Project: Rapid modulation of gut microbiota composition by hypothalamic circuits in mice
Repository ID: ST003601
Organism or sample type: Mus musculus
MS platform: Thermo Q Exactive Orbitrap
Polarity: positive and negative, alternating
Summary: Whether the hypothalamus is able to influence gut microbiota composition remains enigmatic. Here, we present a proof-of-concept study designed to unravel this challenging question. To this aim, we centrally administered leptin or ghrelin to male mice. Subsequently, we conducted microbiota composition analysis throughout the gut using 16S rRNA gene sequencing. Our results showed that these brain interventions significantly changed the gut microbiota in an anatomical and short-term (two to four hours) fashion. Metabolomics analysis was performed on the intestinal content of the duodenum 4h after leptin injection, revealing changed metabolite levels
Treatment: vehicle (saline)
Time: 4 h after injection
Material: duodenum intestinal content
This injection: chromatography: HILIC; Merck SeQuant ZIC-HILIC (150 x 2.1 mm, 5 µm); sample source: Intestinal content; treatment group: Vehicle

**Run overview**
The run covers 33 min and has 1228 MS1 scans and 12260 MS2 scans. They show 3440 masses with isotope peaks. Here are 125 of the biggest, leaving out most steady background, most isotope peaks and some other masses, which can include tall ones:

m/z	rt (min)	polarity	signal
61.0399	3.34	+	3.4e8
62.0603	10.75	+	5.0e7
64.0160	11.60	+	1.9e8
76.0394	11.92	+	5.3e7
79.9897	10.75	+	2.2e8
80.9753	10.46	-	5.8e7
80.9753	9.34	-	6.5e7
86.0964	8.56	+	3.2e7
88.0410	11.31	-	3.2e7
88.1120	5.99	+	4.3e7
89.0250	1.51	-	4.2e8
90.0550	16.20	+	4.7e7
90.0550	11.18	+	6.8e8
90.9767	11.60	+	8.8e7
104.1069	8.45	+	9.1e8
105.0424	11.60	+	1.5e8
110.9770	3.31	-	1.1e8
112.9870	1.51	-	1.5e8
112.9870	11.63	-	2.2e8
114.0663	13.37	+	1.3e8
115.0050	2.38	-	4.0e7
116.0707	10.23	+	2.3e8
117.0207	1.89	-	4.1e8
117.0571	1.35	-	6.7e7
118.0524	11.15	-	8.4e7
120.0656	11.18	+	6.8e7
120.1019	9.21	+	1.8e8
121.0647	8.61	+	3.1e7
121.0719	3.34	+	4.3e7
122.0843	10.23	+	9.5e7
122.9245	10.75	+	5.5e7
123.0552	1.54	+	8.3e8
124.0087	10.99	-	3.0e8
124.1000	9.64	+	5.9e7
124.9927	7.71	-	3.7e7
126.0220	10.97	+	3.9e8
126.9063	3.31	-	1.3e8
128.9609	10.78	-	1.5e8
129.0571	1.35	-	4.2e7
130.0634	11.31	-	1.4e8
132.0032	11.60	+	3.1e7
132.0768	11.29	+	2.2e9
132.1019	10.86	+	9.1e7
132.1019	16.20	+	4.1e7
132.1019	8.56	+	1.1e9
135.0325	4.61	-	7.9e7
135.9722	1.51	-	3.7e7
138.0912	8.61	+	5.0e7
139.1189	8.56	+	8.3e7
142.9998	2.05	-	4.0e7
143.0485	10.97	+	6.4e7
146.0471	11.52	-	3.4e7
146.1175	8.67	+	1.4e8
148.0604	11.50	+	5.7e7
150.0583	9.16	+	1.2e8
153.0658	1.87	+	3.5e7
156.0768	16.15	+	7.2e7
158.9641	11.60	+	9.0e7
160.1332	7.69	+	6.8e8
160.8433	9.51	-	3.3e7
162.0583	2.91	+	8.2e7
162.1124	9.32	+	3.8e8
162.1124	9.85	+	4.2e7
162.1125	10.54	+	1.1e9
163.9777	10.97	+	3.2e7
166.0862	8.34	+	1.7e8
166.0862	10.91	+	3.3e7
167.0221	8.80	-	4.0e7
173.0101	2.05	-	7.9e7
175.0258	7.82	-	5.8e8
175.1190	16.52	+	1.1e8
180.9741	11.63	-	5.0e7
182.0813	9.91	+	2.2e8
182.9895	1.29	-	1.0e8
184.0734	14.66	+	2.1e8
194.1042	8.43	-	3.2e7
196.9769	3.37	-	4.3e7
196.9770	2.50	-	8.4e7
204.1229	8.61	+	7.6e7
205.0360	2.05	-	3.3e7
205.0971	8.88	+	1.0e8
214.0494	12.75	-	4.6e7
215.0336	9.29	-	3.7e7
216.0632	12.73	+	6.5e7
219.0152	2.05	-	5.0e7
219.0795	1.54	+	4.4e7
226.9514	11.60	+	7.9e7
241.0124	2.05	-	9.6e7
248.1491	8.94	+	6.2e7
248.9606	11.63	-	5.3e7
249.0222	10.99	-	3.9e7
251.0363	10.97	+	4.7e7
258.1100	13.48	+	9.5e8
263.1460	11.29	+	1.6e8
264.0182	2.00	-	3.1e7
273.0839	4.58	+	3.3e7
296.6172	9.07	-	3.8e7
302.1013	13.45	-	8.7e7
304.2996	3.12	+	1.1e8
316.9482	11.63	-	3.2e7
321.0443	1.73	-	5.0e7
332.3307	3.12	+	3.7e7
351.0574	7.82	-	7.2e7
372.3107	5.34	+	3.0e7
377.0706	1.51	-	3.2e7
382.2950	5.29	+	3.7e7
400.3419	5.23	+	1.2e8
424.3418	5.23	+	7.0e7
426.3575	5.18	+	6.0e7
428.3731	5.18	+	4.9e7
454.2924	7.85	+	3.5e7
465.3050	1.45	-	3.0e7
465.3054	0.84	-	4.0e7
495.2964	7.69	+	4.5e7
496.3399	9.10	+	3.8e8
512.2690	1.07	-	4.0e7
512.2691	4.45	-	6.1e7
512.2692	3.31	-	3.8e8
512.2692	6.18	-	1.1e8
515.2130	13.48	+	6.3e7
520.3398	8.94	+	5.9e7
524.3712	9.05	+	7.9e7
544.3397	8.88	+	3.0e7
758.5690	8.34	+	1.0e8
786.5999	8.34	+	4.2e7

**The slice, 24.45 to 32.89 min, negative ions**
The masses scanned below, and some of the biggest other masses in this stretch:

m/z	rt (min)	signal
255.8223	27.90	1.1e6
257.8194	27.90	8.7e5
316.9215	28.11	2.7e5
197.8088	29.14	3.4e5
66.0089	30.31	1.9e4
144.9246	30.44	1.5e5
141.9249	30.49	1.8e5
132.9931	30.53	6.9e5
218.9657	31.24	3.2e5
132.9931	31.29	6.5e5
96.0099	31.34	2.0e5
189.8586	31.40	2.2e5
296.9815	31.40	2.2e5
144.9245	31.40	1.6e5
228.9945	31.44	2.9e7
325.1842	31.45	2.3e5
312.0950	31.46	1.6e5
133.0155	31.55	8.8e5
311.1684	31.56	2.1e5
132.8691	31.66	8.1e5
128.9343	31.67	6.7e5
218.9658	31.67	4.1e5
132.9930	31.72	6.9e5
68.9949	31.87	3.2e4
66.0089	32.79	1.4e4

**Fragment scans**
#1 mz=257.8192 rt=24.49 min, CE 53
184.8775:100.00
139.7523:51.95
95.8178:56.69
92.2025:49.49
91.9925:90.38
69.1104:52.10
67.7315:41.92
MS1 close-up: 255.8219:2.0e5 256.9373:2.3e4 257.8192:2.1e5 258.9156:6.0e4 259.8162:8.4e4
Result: Reads as inorganic or metal-containing ion. A better scan would help confirm this. Estimated probability 0.78.

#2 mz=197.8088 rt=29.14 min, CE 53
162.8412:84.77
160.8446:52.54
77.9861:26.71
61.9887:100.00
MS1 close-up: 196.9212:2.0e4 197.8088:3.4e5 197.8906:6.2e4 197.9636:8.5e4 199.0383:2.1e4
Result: Reads as inorganic or metal-containing ion. Estimated probability 0.65.

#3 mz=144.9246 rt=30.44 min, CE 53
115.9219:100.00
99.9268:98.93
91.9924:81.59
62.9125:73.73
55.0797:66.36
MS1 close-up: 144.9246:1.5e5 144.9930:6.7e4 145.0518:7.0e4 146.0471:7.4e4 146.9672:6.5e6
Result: Reads as inorganic or metal-containing ion. Estimated probability 0.65. The spectrum may be mixed.

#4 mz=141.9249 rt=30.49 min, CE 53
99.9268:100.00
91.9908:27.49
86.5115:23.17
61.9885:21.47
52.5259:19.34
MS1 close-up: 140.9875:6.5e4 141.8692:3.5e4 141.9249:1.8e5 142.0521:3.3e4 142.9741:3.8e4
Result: Reads as inorganic or metal-containing ion. A better scan would help confirm this. Estimated probability 0.78.

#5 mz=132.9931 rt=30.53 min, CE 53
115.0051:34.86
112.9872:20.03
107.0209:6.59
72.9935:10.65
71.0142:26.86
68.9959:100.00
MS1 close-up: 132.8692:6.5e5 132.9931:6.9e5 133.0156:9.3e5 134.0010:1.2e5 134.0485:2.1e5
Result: Fragments with one fitting formula: 71.0142 C3H3O2-. The spectrum may be mixed.

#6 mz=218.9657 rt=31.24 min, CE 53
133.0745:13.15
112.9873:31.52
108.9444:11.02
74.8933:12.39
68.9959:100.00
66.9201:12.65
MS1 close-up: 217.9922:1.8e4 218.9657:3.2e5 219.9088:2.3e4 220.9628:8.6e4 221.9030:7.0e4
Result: Likely 1,1,1,3,3,3-hexafluoropropane-2,2-diol, OC(O)(C(F)(F)F)C(F)(F)F (C3H2F6O2, [M+Cl]-). A better scan would help confirm this. Estimated probability 0.76.
Structure candidates for C3H2F6O2 [M+Cl]-, most likely first:
- 1,1,1,3,3,3-hexafluoropropane-2,2-diol, OC(O)(C(F)(F)F)C(F)(F)F, p=0.76
- something else, p=0.24
Fragment ions:
- 68.9959 = CF3-

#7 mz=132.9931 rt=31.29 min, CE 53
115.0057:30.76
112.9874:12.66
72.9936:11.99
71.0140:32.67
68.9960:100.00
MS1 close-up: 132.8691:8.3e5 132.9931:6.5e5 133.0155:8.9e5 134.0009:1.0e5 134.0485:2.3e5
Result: Fragments with one fitting formula: 71.0140 C3H3O2-. The spectrum may be mixed.

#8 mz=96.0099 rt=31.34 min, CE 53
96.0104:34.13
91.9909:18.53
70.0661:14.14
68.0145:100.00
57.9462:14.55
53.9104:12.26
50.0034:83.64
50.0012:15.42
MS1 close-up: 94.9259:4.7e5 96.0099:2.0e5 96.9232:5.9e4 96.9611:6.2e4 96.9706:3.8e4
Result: Neutral losses: CO to 68.0145, CH2O2 to 50.0034. Fragments with one fitting formula: 68.0145 C3H2NO-.

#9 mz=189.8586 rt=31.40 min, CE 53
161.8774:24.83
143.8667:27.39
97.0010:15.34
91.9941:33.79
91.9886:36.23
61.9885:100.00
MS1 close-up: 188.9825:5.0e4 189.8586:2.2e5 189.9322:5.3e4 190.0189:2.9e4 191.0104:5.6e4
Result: Reads as inorganic or metal-containing ion. A better scan would help confirm this. Estimated probability 0.78.

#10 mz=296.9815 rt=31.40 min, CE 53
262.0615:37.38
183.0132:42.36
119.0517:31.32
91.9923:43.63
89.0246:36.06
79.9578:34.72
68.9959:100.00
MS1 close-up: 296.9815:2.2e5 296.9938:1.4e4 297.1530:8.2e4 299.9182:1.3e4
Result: Tentative composition C5H4F6NaO6-. This ion alone may not settle the call. Much of the strong signal is not assigned to this ion.

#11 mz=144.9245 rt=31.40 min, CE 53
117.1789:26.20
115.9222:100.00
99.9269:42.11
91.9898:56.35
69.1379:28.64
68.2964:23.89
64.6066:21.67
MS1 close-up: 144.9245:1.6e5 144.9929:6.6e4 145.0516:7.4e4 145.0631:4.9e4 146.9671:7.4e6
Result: Reads as inorganic or metal-containing ion. A better scan would help confirm this. Estimated probability 0.78. The spectrum may be mixed.

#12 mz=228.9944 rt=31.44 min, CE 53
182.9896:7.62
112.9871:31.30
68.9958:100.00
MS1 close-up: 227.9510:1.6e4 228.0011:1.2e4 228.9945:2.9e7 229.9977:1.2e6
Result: Tentative composition C4H3F6O4-. Estimated probability 0.84.
Fragment ions:
- 68.9958 = CF3-
- 182.9896 = C3HF6O2- loss of CH2O2

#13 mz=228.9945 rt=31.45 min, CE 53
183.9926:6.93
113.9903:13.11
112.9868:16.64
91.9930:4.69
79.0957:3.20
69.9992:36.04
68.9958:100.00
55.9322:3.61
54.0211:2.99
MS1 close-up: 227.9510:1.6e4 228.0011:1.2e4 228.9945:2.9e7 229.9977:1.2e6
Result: The ion is C4H3F6O4-. A better scan would help confirm this. Estimated probability 0.96.
Fragment ions:
- 68.9958 = CF3-

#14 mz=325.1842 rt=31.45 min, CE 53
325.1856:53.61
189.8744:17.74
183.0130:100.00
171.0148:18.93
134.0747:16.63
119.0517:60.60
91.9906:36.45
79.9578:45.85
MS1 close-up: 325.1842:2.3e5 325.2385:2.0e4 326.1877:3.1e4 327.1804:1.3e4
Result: Ion C18H29O3S-, likely [M-H]- of C18H30O3S; structure open. Estimated probability 0.77.
Structure candidates for C18H30O3S [M-H]-, most likely first:
- 4-dodecan-3-ylbenzenesulfonic acid, CCCCCCCCCC(CC)c1ccc(S(=O)(=O)O)cc1, p=0.07
- 4-dodecan-5-ylbenzenesulfonic acid, CCCCCCCC(CCCC)c1ccc(S(=O)(=O)O)cc1, p=0.04
- 4-dodecan-2-ylbenzenesulfonic acid, CCCCCCCCCCC(C)c1ccc(S(=O)(=O)O)cc1, p=0.04
- 4-dodecan-4-ylbenzenesulfonic acid, CCCCCCCCC(CCC)c1ccc(S(=O)(=O)O)cc1, p=0.04
- 4-dodecan-6-ylbenzenesulfonic acid, CCCCCCC(CCCCC)c1ccc(S(=O)(=O)O)cc1, p=0.04
- something else, p=0.77
Fragment ions:
- 134.0747 = C9H10O-•
- 183.0130 = C8H7O3S-
- 325.1856 = C18H29O3S- (precursor)

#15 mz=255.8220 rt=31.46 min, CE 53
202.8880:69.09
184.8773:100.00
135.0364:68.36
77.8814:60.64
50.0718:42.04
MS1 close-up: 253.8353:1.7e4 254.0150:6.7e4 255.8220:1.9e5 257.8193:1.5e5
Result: Reads as inorganic or metal-containing ion. Estimated probability 0.65.

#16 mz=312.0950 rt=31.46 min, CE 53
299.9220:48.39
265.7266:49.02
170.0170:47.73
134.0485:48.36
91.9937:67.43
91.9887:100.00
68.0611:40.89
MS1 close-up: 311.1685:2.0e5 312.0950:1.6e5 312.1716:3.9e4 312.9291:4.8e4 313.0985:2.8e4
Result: Tentative composition C11H14N5O6-. A better scan would help confirm this. Much of the strong signal is not assigned to this ion.

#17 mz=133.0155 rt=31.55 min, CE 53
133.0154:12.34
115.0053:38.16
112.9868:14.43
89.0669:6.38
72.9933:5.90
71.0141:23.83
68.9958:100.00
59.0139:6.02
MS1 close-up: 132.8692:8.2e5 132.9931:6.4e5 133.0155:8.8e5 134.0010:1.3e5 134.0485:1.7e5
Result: Tentative composition C5HN4O-. A better scan would help confirm this. Much of the strong signal is not assigned to this ion. The spectrum may be mixed.

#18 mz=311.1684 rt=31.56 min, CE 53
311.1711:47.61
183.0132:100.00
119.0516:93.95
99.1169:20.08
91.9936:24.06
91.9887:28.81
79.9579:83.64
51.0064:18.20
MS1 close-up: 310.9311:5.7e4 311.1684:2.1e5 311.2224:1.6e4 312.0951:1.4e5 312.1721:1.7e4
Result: Ion C17H27O3S-, likely [M-H]- of C17H28O3S; structure open. Estimated probability 0.97. Class: Benzene and substituted derivatives.
Structure candidates for C17H28O3S [M-H]-, most likely first:
- 4-undecan-3-ylbenzenesulfonic acid, CCCCCCCCC(CC)c1ccc(S(=O)(=O)O)cc1, p=0.10
- C11-LAS, CCCCCCC(CCCC)c1ccc(S(=O)(=O)O)cc1, p=0.07
- 4-undecan-6-ylbenzenesulfonic acid, CCCCCC(CCCCC)c1ccc(S(=O)(=O)O)cc1, p=0.05
- 4-undecan-2-ylbenzenesulfonic acid, CCCCCCCCCC(C)c1ccc(S(=O)(=O)O)cc1, p=0.04
- something else, p=0.74
Fragment ions:
- 183.0132 = C8H7O3S-
- 311.1711 = C17H27O3S- (precursor)

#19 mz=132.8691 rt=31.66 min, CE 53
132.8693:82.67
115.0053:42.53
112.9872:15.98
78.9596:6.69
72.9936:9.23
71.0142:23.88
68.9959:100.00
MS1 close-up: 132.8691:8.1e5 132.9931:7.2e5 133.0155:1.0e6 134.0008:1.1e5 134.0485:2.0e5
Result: No annotation. The spectrum may be mixed.

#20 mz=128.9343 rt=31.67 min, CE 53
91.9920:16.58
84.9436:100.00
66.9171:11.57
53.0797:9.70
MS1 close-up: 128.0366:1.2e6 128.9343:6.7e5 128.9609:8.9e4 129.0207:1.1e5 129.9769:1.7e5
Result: Reads as inorganic or metal-containing ion. A better scan would help confirm this. Estimated probability 0.78.

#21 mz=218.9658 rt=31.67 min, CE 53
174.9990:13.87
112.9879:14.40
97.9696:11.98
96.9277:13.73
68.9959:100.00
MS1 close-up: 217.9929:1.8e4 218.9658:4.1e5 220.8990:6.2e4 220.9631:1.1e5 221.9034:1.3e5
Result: Likely 1,1,1,3,3,3-hexafluoropropane-2,2-diol, OC(O)(C(F)(F)F)C(F)(F)F (C3H2F6O2, [M+Cl]-). A better scan would help confirm this. Estimated probability 0.76.
Structure candidates for C3H2F6O2 [M+Cl]-, most likely first:
- 1,1,1,3,3,3-hexafluoropropane-2,2-diol, OC(O)(C(F)(F)F)C(F)(F)F, p=0.76
- something else, p=0.24
Fragment ions:
- 68.9959 = CF3-

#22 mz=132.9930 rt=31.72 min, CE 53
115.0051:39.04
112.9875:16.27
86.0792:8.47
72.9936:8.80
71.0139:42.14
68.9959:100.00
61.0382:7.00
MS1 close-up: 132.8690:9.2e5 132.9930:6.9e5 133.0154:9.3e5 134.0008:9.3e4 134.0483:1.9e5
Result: Fragments with one fitting formula: 71.0139 C3H3O2-. The spectrum may be mixed.

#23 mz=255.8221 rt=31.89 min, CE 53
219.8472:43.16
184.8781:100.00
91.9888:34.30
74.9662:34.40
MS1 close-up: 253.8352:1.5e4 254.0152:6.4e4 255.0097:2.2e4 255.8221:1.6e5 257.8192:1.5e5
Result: Reads as inorganic or metal-containing ion. Estimated probability 0.65.

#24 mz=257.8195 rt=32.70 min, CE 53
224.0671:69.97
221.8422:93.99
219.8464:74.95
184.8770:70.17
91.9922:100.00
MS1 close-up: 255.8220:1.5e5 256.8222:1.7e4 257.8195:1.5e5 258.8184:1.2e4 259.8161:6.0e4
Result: Reads as inorganic or metal-containing ion. A better scan would help confirm this. Estimated probability 0.78.

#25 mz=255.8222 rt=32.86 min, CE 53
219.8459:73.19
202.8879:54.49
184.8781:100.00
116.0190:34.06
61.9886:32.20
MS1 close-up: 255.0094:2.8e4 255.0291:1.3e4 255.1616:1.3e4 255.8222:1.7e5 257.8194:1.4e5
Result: Reads as inorganic or metal-containing ion. Estimated probability 0.65.

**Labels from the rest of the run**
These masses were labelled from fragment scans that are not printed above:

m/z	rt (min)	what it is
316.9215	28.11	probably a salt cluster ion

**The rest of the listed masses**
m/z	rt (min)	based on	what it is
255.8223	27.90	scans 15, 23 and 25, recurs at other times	probably an inorganic or metal-containing ion (perhaps background, or a peak's tail)
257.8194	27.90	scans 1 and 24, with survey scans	probably an isotope peak of 255.8223
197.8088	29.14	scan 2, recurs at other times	probably an inorganic or metal-containing ion (perhaps background, or a peak's tail)
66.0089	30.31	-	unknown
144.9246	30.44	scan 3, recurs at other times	probably an inorganic or metal-containing ion (perhaps background, or a peak's tail)
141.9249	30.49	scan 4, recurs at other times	probably an inorganic or metal-containing ion (perhaps background, or a peak's tail)
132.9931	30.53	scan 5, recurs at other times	unknown (perhaps background, or a peak's tail)
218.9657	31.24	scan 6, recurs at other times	likely 1,1,1,3,3,3-hexafluoropropane-2,2-diol, C3H2F6O2 [M+Cl]-, usually a lab contaminant (perhaps background, or a peak's tail)
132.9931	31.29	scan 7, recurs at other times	unknown (perhaps background, or a peak's tail)
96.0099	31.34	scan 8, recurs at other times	unknown (perhaps background, or a peak's tail)
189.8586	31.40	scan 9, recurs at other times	probably an inorganic or metal-containing ion (perhaps background, or a peak's tail)
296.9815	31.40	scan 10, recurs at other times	tentatively C5H4F6NaO6- (the spectrum may be mixed) (perhaps background, or a peak's tail)
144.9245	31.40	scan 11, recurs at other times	probably an inorganic or metal-containing ion (perhaps background, or a peak's tail)
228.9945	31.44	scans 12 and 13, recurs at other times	tentatively C4H3F6O4- (perhaps background, or a peak's tail)
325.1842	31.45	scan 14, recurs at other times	probably C18H30O3S [M-H]- (perhaps background, or a peak's tail)
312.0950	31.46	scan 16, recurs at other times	tentatively C11H14N5O6- (the spectrum may be mixed) (perhaps background, or a peak's tail)
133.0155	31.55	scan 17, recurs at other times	tentatively C5HN4O- (the spectrum may be mixed) (perhaps background, or a peak's tail)
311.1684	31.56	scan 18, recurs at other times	probably C17H28O3S [M-H]- (perhaps background, or a peak's tail)
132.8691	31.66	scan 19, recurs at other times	unknown (perhaps background, or a peak's tail)
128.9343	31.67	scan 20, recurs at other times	probably an inorganic or metal-containing ion (perhaps background, or a peak's tail)
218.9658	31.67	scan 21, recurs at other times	likely 1,1,1,3,3,3-hexafluoropropane-2,2-diol, C3H2F6O2 [M+Cl]-, usually a lab contaminant (perhaps background, or a peak's tail)
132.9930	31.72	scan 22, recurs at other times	unknown (perhaps background, or a peak's tail)
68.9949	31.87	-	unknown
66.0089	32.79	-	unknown